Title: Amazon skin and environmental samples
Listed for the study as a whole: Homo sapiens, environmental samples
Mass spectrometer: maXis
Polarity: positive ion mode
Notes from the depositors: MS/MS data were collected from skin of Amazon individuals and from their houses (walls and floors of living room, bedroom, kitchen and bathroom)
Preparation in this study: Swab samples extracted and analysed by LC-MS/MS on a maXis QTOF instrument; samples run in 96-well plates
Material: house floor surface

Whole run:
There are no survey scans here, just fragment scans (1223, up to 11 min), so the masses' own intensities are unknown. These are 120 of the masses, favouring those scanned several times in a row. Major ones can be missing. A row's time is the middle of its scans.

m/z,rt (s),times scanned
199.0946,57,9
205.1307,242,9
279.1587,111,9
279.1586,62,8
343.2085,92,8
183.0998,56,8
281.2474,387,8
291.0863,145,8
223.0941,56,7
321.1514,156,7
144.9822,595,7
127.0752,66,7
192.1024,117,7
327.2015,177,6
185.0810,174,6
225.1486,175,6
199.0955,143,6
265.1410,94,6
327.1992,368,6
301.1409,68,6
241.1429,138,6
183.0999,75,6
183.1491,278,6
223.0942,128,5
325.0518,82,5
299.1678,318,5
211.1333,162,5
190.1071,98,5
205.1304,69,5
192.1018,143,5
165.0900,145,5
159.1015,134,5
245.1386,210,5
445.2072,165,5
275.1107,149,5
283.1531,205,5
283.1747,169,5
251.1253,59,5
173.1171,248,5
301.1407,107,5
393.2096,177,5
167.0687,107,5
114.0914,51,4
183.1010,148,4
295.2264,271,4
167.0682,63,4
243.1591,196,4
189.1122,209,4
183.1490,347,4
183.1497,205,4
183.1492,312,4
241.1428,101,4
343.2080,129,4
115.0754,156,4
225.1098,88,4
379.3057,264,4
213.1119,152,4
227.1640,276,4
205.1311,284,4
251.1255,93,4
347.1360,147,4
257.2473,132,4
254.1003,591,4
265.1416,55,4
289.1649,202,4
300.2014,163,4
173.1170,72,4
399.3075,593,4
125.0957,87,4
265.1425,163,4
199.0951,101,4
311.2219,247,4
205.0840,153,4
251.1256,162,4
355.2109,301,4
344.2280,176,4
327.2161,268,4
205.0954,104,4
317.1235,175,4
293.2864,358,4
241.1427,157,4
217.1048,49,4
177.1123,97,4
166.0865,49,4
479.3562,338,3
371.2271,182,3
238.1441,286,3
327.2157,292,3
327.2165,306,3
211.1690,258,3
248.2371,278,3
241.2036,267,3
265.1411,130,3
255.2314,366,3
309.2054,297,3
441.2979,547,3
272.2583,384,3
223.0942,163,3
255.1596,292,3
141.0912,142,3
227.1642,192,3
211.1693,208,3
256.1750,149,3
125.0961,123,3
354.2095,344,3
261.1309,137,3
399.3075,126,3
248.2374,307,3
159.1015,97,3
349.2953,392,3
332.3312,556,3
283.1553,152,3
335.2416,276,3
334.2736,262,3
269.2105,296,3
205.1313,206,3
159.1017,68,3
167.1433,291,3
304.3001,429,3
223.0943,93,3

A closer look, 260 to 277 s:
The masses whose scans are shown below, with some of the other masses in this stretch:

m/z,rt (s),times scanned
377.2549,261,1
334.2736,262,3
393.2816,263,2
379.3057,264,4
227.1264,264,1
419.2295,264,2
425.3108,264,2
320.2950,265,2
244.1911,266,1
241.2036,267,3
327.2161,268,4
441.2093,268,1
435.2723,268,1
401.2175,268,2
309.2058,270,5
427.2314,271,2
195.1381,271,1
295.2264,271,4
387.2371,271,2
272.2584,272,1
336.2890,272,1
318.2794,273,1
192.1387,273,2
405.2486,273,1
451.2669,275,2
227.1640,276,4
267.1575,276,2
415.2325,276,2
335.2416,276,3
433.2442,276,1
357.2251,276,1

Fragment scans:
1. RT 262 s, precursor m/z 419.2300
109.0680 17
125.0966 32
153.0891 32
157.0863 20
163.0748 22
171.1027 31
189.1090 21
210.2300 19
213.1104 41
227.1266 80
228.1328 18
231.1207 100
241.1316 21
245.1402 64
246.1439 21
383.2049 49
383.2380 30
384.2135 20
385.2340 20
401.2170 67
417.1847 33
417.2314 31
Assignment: Ion formula probably C20H35O9+. Another ion of the same compound would help confirm this.

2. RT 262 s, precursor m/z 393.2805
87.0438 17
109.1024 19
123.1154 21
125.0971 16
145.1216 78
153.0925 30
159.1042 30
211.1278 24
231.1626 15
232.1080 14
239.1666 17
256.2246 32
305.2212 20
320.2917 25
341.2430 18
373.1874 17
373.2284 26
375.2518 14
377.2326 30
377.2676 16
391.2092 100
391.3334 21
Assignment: Low-mass fragments fit 125.0971 C8H13O+, 87.0438 C4H7O2+. Formula: undetermined. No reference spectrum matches.

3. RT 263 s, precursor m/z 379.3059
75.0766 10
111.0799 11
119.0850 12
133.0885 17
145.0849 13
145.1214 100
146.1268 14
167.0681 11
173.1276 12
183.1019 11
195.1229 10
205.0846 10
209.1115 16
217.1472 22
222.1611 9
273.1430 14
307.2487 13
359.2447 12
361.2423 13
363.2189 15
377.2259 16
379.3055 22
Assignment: Ion formula probably C20H43O6+. A better scan would help confirm this.

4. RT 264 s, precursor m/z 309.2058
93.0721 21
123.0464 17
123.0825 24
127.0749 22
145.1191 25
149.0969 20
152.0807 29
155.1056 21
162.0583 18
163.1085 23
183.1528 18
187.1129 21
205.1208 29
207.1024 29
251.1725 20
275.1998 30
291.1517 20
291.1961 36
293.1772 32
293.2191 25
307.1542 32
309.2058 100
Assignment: Ion formula probably C18H29O4+.

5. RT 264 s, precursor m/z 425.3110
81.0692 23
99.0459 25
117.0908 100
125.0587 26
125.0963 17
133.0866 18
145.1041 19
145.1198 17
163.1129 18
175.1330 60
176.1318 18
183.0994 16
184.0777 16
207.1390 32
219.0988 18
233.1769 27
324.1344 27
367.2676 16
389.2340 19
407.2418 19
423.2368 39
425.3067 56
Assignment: Low-mass fragments fit 133.0866 C6H13O3+, 81.0692 C6H9+. Formula: undetermined. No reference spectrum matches.

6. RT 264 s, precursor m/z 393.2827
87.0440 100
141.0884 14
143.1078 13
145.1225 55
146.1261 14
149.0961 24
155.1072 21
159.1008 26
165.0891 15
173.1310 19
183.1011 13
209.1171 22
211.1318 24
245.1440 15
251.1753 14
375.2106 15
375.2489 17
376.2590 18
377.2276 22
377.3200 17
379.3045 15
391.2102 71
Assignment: Low-mass fragments fit 155.1072 C9H15O2+, 87.0440 C4H7O2+. Formula: undetermined. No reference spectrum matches.

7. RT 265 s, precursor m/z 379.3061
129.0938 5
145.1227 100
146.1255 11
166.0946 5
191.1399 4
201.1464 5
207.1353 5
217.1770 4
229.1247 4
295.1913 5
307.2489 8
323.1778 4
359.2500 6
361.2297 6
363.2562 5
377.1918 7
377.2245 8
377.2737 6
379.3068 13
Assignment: C20H43O6+; most likely C20H42O6 as [M+H]+. No structure assigned. (p = 0.72).
Peaks:
- m/z 145.1227 C8H17O2+
- m/z 307.2489 C16H35O5+ (loss of C4H8O)
- m/z 379.3068 precursor
Candidates for C20H42O6 [M+H]+, with the chance of each:
- 4-[4-[4-[4-(4-hydroxybutoxy)butoxy]butoxy]butoxy]butan-1-ol, OCCCCOCCCCOCCCCOCCCCOCCCCO: 0.38
- CCCCCCC(C)(OOC(C)(C)CC(C)O)OOC(C)(C)CC(C)O: 0.05
- CCCCOCC(OC(OC)C(COCCCC)OCCCC)C(C)O: 0.05
- CCCCOCC(OCCCC)C(OC)OC(CO)C(C)OCCCC: 0.04
- something else: 0.48

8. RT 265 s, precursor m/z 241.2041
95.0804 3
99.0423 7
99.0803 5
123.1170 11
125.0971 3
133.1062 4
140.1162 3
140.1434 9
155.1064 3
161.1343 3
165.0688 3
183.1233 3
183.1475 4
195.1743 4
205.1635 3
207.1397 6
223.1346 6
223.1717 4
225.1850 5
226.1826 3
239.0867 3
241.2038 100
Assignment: Low-mass fragments fit 140.1434 C9H18N+. Formula: undetermined. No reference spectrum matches.

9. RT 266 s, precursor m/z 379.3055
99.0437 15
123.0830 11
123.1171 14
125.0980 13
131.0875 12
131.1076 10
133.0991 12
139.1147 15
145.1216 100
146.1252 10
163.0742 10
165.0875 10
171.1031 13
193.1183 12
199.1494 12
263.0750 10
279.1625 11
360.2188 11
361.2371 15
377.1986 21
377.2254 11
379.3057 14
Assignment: Ion formula probably C20H43O6+.

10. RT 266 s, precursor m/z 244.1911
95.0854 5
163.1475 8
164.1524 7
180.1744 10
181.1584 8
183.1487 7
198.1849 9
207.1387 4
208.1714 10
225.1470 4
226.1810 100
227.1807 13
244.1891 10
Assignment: C13H26NO3+; most likely C13H25NO3 as [M+H]+. No structure assigned. (p = 0.93).
Peaks:
- m/z 95.0854 C7H11+
- m/z 163.1475 C12H19+
- m/z 180.1744 C12H22N+ (loss of CH2O2 + H2O)
- m/z 181.1584 C12H21O+ (loss of CH5NO2)
- m/z 198.1849 C12H24NO+ (loss of CH2O2)
- m/z 226.1810 C13H24NO2+ (loss of H2O)
- m/z 244.1891 precursor

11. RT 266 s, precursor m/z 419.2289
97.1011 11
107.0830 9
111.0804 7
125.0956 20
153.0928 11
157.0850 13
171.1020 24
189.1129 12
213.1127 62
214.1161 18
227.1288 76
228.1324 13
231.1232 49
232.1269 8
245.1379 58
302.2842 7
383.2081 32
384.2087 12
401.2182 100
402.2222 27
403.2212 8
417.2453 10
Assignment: Ion formula C20H35O9+; adduct and structure open. (p = 0.91).
Peaks:
- m/z 97.1011 C7H13+
- m/z 111.0804 C7H11O+
- m/z 125.0956 C8H13O+
- m/z 157.0850 C8H13O3+
- m/z 171.1020 C9H15O3+
- m/z 189.1129 C9H17O4+
- m/z 213.1127 C11H17O4+
- m/z 227.1288 C12H19O4+
- m/z 231.1232 C11H19O5+
- m/z 245.1379 C12H21O5+
- m/z 383.2081 C20H31O7+ (loss of 2 H2O)
- m/z 401.2182 C20H33O8+ (loss of H2O)

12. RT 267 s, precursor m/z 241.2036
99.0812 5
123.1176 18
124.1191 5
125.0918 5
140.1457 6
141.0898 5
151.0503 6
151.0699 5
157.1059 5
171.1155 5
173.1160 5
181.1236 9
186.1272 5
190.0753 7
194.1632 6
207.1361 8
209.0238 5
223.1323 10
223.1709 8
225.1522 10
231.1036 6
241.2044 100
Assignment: Formula: undetermined. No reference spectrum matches.

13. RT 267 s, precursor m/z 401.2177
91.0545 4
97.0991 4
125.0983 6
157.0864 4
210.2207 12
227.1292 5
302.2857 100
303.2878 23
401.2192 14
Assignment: Ion formula probably C20H33O8+. A better scan would help confirm this. Much of the strong signal is not assigned to this ion.

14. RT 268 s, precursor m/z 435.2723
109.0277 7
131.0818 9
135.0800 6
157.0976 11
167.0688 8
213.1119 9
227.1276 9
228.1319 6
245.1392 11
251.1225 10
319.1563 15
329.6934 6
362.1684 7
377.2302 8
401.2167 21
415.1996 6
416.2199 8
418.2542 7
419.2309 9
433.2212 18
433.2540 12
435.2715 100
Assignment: Formula: undetermined. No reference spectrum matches.

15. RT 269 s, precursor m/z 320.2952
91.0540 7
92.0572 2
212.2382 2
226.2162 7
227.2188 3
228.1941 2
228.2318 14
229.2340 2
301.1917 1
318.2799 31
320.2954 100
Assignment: Ion formula probably C21H38NO+.

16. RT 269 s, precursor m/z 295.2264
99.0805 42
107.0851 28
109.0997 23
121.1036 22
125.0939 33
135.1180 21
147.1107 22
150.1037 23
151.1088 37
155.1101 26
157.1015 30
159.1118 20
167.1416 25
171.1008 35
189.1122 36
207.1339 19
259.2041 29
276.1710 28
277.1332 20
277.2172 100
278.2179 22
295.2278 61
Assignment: Ion formula C18H31O3+; adduct and structure open. Much of the strong signal is not assigned to this ion.

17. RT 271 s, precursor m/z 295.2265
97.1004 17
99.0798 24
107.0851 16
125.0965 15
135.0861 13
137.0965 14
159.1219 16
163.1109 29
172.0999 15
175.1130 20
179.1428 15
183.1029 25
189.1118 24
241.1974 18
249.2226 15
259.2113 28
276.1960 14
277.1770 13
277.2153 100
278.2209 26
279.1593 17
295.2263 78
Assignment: Ion formula C18H31O3+; adduct and structure open.

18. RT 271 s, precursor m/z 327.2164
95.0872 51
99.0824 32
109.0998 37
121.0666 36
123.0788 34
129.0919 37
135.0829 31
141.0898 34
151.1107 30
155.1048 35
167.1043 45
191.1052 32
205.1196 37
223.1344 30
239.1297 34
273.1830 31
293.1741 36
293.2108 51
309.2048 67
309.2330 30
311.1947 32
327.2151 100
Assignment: Ion formula probably C18H31O5+. A better scan would help confirm this. Much of the strong signal is not assigned to this ion.

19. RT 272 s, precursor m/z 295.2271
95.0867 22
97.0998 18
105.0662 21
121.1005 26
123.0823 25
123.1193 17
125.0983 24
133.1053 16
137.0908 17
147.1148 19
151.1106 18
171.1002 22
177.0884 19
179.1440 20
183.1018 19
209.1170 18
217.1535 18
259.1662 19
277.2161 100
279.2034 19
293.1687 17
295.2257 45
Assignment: Ion formula C18H31O3+; adduct and structure open.

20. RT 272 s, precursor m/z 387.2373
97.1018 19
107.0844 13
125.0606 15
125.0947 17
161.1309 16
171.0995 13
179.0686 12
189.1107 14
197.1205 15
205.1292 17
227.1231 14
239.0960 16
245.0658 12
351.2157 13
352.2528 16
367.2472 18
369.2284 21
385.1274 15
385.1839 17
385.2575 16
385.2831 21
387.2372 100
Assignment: Ion formula probably C20H35O7+. A better scan would help confirm this.

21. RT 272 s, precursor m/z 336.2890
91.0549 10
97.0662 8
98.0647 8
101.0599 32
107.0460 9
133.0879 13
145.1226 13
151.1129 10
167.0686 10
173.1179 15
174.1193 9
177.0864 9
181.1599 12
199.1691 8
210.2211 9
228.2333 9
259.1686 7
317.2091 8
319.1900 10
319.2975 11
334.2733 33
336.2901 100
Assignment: Low-mass fragments fit 91.0549 C7H7+. Formula: undetermined. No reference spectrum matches.

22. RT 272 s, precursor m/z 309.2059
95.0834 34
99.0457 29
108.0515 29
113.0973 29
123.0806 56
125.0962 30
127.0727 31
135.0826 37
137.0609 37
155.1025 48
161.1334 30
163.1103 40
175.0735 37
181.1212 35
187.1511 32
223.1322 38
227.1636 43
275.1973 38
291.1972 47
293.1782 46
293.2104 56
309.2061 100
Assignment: Ion formula probably C18H29O4+.

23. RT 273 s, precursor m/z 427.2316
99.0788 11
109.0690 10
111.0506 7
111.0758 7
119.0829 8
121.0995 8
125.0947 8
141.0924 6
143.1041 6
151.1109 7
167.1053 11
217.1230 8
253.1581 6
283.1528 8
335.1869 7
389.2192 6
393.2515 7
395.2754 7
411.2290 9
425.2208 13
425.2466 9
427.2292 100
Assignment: Ion formula C20H36NaO8+; adduct and structure open. Another ion of the same compound would help confirm this.

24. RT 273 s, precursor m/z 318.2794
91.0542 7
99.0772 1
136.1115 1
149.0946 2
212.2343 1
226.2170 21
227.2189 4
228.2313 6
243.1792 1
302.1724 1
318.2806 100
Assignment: Ion formula C21H36NO+; adduct and structure open. (p = 0.97).
Peaks:
- m/z 91.0542 C7H7+
- m/z 136.1115 C9H14N+
- m/z 226.2170 C14H28NO+ (loss of C7H8)
- m/z 228.2313 C14H30NO+ (loss of C7H6)
- m/z 318.2806 precursor

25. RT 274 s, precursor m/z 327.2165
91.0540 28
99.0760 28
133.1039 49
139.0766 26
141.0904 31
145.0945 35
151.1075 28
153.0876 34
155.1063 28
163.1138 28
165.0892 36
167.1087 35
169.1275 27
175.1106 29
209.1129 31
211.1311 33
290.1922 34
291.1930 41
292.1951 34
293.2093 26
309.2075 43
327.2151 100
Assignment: Ion formula probably C18H31O5+. Much of the strong signal is not assigned to this ion.

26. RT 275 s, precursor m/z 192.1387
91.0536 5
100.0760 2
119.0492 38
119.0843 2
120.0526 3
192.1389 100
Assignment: Ion formula C12H18NO+; adduct and structure open. (p = 0.98). Likely class: Benzene and substituted derivatives. A better scan would help confirm this.
Peaks:
- m/z 91.0536 C7H7+
- m/z 100.0760 C5H10NO+ (loss of C7H8)
- m/z 119.0492 C8H7O+ (loss of C4H11N)
- m/z 192.1389 precursor

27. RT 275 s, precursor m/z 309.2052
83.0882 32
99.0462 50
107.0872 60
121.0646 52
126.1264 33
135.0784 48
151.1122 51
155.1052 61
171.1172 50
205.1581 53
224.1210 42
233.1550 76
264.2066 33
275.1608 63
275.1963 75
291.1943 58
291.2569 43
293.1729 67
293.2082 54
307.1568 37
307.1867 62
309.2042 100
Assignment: Ion formula probably C18H29O4+. A better scan would help confirm this. Much of the strong signal is not assigned to this ion.

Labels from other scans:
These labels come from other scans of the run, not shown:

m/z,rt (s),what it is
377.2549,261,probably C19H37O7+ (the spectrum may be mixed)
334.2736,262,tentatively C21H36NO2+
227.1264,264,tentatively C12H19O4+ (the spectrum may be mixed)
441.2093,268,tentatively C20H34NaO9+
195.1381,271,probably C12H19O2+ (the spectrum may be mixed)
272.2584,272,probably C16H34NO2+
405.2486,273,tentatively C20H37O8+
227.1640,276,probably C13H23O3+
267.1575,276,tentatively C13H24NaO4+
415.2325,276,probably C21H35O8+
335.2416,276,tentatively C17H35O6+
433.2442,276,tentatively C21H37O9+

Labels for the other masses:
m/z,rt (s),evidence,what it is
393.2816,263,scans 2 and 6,unassigned
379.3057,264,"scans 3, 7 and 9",probably C20H42O6 [M+H]+
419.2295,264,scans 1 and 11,tentatively C20H35O9+
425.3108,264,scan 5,unassigned
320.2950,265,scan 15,tentatively C21H38NO+
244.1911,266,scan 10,probably C13H25NO3 [M+H]+
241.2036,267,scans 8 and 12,unassigned
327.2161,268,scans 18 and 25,tentatively C18H31O5+ (the spectrum may be mixed)
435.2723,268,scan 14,unassigned
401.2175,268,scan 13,tentatively C20H33O8+ (the spectrum may be mixed)
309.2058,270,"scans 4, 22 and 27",tentatively C18H29O4+
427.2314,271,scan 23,probably C20H36NaO8+
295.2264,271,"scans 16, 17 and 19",probably C18H31O3+ (the spectrum may be mixed)
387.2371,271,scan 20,tentatively C20H35O7+
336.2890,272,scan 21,unassigned
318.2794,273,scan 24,C21H36NO+
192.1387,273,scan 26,probably C12H18NO+
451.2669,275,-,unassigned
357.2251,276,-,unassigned